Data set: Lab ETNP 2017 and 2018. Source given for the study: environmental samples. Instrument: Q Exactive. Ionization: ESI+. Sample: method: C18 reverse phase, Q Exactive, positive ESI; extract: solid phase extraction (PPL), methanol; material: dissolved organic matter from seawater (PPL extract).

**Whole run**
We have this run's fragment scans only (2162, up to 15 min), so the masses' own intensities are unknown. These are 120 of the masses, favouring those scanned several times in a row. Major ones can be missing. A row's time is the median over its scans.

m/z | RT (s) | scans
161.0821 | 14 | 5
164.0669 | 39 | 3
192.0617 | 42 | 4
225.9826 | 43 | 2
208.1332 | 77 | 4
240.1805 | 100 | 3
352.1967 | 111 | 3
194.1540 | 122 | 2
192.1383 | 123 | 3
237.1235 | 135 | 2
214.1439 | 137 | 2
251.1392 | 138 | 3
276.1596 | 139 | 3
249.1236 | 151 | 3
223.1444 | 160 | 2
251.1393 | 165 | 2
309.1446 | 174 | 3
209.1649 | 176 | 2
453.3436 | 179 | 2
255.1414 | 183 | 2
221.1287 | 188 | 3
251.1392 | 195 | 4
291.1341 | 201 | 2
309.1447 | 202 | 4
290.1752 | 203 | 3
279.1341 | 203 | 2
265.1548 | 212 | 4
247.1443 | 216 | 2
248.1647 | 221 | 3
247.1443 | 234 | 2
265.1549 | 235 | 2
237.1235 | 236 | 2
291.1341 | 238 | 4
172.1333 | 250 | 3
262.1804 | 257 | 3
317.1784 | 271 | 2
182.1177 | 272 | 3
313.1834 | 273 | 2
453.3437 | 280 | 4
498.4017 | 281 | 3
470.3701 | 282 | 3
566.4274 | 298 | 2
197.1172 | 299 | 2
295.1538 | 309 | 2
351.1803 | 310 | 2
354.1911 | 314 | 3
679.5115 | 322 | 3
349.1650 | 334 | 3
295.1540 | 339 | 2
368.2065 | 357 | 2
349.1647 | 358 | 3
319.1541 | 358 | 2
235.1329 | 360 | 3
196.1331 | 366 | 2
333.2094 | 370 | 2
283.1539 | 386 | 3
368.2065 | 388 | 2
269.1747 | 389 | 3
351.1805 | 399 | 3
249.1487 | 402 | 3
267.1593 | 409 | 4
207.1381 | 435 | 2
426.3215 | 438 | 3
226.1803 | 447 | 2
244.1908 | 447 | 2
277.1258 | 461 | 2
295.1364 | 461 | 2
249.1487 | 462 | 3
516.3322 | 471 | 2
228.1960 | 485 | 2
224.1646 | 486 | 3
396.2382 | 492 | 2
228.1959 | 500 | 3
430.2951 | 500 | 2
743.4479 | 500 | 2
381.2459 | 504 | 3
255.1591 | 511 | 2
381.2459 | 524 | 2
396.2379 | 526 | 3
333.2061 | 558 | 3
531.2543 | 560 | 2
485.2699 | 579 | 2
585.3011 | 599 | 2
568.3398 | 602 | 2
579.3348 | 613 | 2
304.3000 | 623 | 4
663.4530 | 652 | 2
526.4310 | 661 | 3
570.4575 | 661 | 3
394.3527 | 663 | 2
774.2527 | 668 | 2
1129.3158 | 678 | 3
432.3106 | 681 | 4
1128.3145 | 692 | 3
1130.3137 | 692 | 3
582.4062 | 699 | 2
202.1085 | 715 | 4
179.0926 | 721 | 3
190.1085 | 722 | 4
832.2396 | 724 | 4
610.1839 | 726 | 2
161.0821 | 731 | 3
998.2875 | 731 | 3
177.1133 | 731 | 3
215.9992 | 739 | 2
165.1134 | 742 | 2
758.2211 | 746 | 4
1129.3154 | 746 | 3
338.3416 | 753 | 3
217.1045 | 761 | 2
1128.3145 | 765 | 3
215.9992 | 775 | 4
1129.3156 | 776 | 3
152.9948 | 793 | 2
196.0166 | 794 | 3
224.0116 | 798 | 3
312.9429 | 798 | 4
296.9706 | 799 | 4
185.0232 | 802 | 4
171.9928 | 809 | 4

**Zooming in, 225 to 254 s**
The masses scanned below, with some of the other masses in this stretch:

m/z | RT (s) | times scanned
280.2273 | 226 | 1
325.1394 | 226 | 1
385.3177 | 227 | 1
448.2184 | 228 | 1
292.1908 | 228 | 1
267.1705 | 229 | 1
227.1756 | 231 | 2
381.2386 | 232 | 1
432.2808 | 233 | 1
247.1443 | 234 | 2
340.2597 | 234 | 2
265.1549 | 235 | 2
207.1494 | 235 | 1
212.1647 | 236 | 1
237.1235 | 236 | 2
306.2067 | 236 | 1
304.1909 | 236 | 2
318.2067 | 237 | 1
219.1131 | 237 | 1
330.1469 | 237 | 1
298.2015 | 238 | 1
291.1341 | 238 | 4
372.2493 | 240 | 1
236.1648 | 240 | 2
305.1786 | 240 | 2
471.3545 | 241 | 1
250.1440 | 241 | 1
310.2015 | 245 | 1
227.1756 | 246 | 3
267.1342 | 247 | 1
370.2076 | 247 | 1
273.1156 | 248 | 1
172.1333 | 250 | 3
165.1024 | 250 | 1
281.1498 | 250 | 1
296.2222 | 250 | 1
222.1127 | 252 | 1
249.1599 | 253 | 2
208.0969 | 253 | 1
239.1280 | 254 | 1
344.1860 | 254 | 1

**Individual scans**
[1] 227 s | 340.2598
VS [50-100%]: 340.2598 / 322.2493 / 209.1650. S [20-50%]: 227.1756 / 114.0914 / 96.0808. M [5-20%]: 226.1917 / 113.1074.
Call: The ion is C18H34N3O3+. Estimated probability 0.99. Likely class: Lactams.
Annotated peaks:
  96.0808 = C6H10N+
  113.1074 = C6H13N2+
  114.0914 = C6H12NO+
  209.1650 = C12H21N2O+
  226.1917 = C12H24N3O+
  227.1756 = C12H23N2O2+
  322.2493 = C18H32N3O2+
  340.2598 = precursor

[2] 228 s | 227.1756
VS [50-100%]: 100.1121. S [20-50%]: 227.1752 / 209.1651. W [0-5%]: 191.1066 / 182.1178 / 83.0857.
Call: The ion is C12H23N2O2+. Estimated probability 1.00.
Annotated peaks:
  83.0857 = C6H11+
  100.1121 = C6H14N+
  209.1651 = C12H21N2O+
  227.1752 = precursor

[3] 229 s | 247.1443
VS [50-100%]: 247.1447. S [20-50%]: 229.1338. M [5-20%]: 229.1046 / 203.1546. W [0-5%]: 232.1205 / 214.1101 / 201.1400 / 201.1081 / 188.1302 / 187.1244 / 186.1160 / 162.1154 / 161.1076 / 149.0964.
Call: The ion is C14H19N2O2+. Estimated probability 0.98.
Annotated peaks:
  149.0964 = C10H13O+
  161.1076 = C10H13N2+
  203.1546 = C13H19N2+
  214.1101 = C13H14N2O+•
  229.1338 = C14H17N2O+
  232.1205 = C13H16N2O2+•
  247.1447 = precursor

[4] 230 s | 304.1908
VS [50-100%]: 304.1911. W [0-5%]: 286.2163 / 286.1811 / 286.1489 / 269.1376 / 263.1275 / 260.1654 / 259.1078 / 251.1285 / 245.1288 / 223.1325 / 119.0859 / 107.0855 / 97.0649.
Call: The ion is C18H26NO3+. Estimated probability 0.90.
Annotated peaks:
  97.0649 = C6H9O+
  107.0855 = C8H11+
  119.0859 = C9H11+
  223.1325 = C13H19O3+
  260.1654 = C16H22NO2+
  286.1811 = C18H24NO2+
  304.1911 = precursor

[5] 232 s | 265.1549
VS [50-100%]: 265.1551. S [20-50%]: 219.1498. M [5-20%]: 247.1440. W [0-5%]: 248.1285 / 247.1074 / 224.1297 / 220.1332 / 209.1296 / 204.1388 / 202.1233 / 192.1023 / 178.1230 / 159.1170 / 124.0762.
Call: The ion is C14H21N2O3+. Estimated probability 0.99.
Annotated peaks:
  124.0762 = C7H10NO+
  159.1170 = C12H15+
  178.1230 = C11H16NO+
  192.1023 = C11H14NO2+
  202.1233 = C13H16NO+
  204.1388 = C13H18NO+
  219.1498 = C13H19N2O+
  220.1332 = C13H18NO2+
  247.1440 = C14H19N2O2+
  248.1285 = C14H18NO3+
  265.1551 = precursor

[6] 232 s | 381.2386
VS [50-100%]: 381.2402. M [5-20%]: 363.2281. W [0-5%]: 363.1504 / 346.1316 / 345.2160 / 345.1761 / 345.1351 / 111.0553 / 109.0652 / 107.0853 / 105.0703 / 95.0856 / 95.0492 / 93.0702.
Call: Ion formula probably C20H33N2O5+. Estimated probability 0.81.
Annotated peaks:
  93.0702 = C7H9+
  95.0492 = C6H7O+
  95.0856 = C7H11+
  105.0703 = C8H9+
  107.0853 = C8H11+
  109.0652 = C7H9O+
  111.0553 = C5H7N2O+
  363.2281 = C20H31N2O4+
  381.2402 = precursor

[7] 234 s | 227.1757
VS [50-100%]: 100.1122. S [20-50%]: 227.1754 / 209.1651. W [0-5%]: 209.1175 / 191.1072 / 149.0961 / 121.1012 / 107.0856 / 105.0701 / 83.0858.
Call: The ion is C12H23N2O2+. Estimated probability 1.00.
Annotated peaks:
  83.0858 = C6H11+
  100.1122 = C6H14N+
  209.1651 = C12H21N2O+
  227.1754 = precursor

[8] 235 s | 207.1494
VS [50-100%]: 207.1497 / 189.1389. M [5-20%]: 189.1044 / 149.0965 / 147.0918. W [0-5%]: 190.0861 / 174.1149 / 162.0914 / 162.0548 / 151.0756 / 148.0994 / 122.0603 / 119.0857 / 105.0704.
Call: Likely formula C12H18N2O ([M+H]+, ion C12H19N2O+). Estimated probability 0.84.
Annotated peaks:
  147.0918 = C9H11N2+
  149.0965 = C10H13O+
  162.0914 = C10H12NO+
  189.1389 = C12H17N2+
  207.1497 = precursor

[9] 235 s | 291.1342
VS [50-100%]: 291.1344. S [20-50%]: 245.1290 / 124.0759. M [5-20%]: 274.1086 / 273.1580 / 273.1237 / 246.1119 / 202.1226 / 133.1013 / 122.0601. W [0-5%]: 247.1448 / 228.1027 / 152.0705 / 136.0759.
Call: The ion is C15H19N2O4+. Estimated probability 0.99.
Annotated peaks:
  122.0601 = C7H8NO+
  124.0759 = C7H10NO+
  133.1013 = C10H13+
  136.0759 = C8H10NO+
  152.0705 = C8H10NO2+
  202.1226 = C13H16NO+
  228.1027 = C14H14NO2+
  245.1290 = C14H17N2O2+
  246.1119 = C14H16NO3+
  247.1448 = C14H19N2O2+
  273.1237 = C15H17N2O3+
  291.1344 = precursor

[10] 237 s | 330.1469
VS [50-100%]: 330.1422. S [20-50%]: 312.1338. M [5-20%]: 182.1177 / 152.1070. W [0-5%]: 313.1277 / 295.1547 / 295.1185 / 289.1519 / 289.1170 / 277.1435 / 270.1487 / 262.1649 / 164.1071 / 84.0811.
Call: Fragments with one fitting formula: 164.1071 C10H14NO+, 152.1070 C9H14NO+, 84.0811 C5H10N+. No formula scored well. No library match.

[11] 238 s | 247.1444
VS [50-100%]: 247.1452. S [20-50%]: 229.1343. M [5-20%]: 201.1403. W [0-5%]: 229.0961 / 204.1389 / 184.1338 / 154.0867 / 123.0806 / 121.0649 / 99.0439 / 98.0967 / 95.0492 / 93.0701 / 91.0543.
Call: The ion is C14H19N2O2+. Estimated probability 0.91.
Annotated peaks:
  91.0543 = C7H7+
  93.0701 = C7H9+
  95.0492 = C6H7O+
  98.0967 = C6H12N+
  99.0439 = C5H7O2+
  121.0649 = C8H9O+
  123.0806 = C8H11O+
  154.0867 = C8H12NO2+
  204.1389 = C13H18NO+
  229.1343 = C14H17N2O+
  247.1452 = precursor

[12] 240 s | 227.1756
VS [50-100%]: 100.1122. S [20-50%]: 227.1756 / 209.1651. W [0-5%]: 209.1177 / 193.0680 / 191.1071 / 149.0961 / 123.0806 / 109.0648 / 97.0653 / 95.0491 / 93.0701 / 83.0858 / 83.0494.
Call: The ion is C12H23N2O2+. Estimated probability 1.00.
Annotated peaks:
  83.0858 = C6H11+
  100.1122 = C6H14N+
  209.1651 = C12H21N2O+
  227.1756 = precursor

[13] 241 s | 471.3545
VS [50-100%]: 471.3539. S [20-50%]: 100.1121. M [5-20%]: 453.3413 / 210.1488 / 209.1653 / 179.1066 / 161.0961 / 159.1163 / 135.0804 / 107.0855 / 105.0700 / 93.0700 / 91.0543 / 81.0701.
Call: Ion formula probably C24H47N4O5+. Estimated probability 0.56.
Annotated peaks:
  81.0701 = C6H9+
  91.0543 = C7H7+
  93.0700 = C7H9+
  100.1121 = C6H14N+
  105.0700 = C8H9+
  107.0855 = C8H11+
  135.0804 = C9H11O+
  159.1163 = C12H15+
  161.0961 = C11H13O+
  179.1066 = C11H15O2+
  209.1653 = C12H21N2O+
  210.1488 = C12H20NO2+
  471.3539 = precursor

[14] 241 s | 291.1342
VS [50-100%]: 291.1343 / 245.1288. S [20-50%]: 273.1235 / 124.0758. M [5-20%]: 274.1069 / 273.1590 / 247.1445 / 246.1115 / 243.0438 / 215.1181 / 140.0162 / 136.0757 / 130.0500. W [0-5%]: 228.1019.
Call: The ion is C15H19N2O4+. Estimated probability 1.00.
Annotated peaks:
  124.0758 = C7H10NO+
  130.0500 = C5H8NO3+
  136.0757 = C8H10NO+
  215.1181 = C13H15N2O+
  228.1019 = C14H14NO2+
  245.1288 = C14H17N2O2+
  247.1445 = C14H19N2O2+
  273.1235 = C15H17N2O3+
  274.1069 = C15H16NO4+
  291.1343 = precursor

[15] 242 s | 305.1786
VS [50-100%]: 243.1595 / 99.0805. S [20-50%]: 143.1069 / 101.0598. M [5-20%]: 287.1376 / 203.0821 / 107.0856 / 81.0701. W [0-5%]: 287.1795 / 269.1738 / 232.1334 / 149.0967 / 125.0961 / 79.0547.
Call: Fragments with one fitting formula: 143.1069 C8H15O2+, 107.0856 C8H11+, 101.0598 C5H9O2+, 99.0805 C6H11O+, 81.0701 C6H9+. Tentative formulas, best first: C15H29O4S+, score 0.38. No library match.

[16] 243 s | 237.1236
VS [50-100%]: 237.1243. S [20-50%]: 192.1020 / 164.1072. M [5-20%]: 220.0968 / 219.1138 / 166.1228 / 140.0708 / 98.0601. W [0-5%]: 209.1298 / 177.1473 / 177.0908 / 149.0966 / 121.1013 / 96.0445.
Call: The ion is C12H17N2O3+. Estimated probability 1.00.
Annotated peaks:
  96.0445 = C5H6NO+
  98.0601 = C5H8NO+
  121.1013 = C9H13+
  140.0708 = C7H10NO2+
  149.0966 = C10H13O+
  164.1072 = C10H14NO+
  166.1228 = C10H16NO+
  177.0908 = C11H13O2+
  192.1020 = C11H14NO2+
  219.1138 = C12H15N2O2+
  220.0968 = C12H14NO3+
  237.1243 = precursor

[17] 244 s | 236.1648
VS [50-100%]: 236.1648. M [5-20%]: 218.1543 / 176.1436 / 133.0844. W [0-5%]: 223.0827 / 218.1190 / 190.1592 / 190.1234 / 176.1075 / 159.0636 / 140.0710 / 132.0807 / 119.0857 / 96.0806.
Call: The ion is C14H22NO2+. Estimated probability 0.99.
Annotated peaks:
  96.0806 = C6H10N+
  119.0857 = C9H11+
  132.0807 = C9H10N+
  140.0710 = C7H10NO2+
  176.1075 = C11H14NO+
  176.1436 = C12H18N+
  190.1234 = C12H16NO+
  190.1592 = C13H20N+
  218.1543 = C14H20NO+
  236.1648 = precursor

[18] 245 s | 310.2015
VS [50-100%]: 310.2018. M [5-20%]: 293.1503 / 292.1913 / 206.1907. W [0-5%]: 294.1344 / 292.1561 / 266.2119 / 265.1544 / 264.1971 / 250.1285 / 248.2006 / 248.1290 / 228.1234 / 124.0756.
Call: Ion formula probably C17H28NO4+. Estimated probability 0.87.
Annotated peaks:
  124.0756 = C7H10NO+
  206.1907 = C14H24N+
  228.1234 = C11H18NO4+
  248.1290 = C14H18NO3+
  248.2006 = C16H26NO+
  266.2119 = C16H28NO2+
  292.1913 = C17H26NO3+
  310.2018 = precursor

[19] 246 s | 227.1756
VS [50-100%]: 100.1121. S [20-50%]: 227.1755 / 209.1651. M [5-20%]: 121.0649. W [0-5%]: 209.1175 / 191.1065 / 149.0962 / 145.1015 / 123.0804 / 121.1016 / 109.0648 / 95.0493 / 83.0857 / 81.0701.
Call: The ion is C12H23N2O2+. Estimated probability 1.00.
Annotated peaks:
  83.0857 = C6H11+
  100.1121 = C6H14N+
  121.0649 = C8H9O+
  209.1651 = C12H21N2O+
  227.1755 = precursor

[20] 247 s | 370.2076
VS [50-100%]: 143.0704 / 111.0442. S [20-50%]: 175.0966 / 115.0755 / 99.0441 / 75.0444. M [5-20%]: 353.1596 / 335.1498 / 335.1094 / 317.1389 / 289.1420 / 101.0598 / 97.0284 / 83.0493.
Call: Ion formula probably C15H32NO9+. Estimated probability 0.56.
Annotated peaks:
  75.0444 = C3H7O2+
  83.0493 = C5H7O+
  97.0284 = C5H5O2+
  99.0441 = C5H7O2+
  101.0598 = C5H9O2+
  111.0442 = C6H7O2+
  115.0755 = C6H11O2+
  143.0704 = C7H11O3+
  175.0966 = C8H15O4+

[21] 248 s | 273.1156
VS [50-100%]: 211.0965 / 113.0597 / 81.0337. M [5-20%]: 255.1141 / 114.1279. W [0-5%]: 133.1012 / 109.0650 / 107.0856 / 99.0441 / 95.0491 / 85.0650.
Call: Tentative formulas, best first: C13H21O4S+, score 0.63. Top candidate: [M+H]+ of C13H20O4S. Under C13H21O4S+: peaks explained: 211.0965 C11H15O4+, 113.0597 C6H9O2+, 81.0337 C5H5O+. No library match.

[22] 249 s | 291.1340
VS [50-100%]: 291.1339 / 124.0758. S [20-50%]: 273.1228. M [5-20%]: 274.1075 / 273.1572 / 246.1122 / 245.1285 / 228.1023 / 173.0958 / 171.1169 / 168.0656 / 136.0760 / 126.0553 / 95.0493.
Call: The ion is C15H19N2O4+. Estimated probability 0.99.
Annotated peaks:
  95.0493 = C6H7O+
  124.0758 = C7H10NO+
  126.0553 = C6H8NO2+
  136.0760 = C8H10NO+
  168.0656 = C8H10NO3+
  171.1169 = C13H15+
  173.0958 = C12H13O+
  228.1023 = C14H14NO2+
  245.1285 = C14H17N2O2+
  246.1122 = C14H16NO3+
  273.1228 = C15H17N2O3+
  274.1075 = C15H16NO4+
  291.1339 = precursor

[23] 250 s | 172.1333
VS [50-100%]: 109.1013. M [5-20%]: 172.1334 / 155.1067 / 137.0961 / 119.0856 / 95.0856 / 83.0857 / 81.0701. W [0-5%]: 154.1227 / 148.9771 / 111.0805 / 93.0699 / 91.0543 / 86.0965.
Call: Likely formula C9H14O2 ([M+NH4]+, ion C9H18NO2+). Estimated probability 0.83.
Annotated peaks:
  81.0701 = C6H9+
  83.0857 = C6H11+
  95.0856 = C7H11+
  109.1013 = C8H13+
  111.0805 = C7H11O+
  119.0856 = C9H11+
  137.0961 = C9H13O+
  155.1067 = C9H15O2+
  172.1334 = precursor

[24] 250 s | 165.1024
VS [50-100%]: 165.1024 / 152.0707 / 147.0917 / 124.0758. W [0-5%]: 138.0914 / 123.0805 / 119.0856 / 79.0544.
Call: The ion is C9H13N2O+. Estimated probability 1.00.
Annotated peaks:
  124.0758 = C7H10NO+
  147.0917 = C9H11N2+
  165.1024 = precursor

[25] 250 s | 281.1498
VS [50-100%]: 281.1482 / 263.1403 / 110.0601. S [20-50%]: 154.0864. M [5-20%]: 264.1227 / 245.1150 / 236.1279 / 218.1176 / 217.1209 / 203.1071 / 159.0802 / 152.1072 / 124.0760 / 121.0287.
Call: The ion is C14H21N2O4+. Estimated probability 0.91.
Annotated peaks:
  110.0601 = C6H8NO+
  121.0287 = C7H5O2+
  124.0760 = C7H10NO+
  152.1072 = C9H14NO+
  154.0864 = C8H12NO2+
  159.0802 = C11H11O+
  203.1071 = C13H15O2+
  218.1176 = C13H16NO2+
  236.1279 = C13H18NO3+
  264.1227 = C14H18NO4+
  281.1482 = precursor

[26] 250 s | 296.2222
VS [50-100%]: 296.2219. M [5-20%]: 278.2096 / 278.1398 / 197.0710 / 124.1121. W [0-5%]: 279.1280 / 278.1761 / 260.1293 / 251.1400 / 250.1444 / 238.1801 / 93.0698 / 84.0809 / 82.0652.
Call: Ion formula probably C17H30NO3+.

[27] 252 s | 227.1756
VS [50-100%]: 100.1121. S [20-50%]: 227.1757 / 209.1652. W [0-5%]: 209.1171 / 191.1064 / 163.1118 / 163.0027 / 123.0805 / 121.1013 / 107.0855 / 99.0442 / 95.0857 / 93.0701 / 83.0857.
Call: The ion is C12H23N2O2+. Estimated probability 1.00.
Annotated peaks:
  83.0857 = C6H11+
  100.1121 = C6H14N+
  209.1652 = C12H21N2O+
  227.1757 = precursor

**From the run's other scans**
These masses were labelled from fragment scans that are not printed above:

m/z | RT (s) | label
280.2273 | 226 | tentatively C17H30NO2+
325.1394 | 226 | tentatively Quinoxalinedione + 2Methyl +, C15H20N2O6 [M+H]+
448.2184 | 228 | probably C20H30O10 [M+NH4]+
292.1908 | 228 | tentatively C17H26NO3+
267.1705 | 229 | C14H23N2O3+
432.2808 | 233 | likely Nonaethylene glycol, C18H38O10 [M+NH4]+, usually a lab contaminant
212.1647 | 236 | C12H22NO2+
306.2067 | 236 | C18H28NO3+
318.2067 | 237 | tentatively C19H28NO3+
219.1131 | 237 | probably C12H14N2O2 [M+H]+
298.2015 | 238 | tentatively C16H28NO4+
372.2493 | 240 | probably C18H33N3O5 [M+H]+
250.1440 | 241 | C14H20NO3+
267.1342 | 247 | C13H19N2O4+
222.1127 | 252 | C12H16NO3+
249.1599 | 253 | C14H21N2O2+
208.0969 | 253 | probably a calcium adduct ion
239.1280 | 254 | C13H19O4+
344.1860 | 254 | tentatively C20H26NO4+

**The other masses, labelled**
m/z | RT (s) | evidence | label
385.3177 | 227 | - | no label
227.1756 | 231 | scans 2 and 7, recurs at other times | C12H23N2O2+ (perhaps background, or a peak's tail)
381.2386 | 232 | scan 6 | tentatively C20H33N2O5+
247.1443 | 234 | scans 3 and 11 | C14H19N2O2+
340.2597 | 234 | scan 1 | C18H34N3O3+
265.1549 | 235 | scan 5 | C14H21N2O3+
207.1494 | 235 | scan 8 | probably C12H18N2O [M+H]+
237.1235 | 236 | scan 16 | C12H17N2O3+
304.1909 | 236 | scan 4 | C18H26NO3+
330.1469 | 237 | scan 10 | no label
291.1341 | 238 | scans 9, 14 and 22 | C15H19N2O4+
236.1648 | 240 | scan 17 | C14H22NO2+
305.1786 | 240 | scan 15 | no label
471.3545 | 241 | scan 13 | tentatively C24H47N4O5+
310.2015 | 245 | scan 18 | tentatively C17H28NO4+
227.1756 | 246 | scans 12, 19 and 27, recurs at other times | C12H23N2O2+ (perhaps background, or a peak's tail)
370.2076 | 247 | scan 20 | tentatively C15H32NO9+
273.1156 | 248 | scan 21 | no label
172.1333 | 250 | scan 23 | probably C9H14O2 [M+NH4]+
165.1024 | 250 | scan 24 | C9H13N2O+
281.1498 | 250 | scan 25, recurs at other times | C14H21N2O4+ (perhaps background, or a peak's tail)
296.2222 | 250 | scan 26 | tentatively C17H30NO3+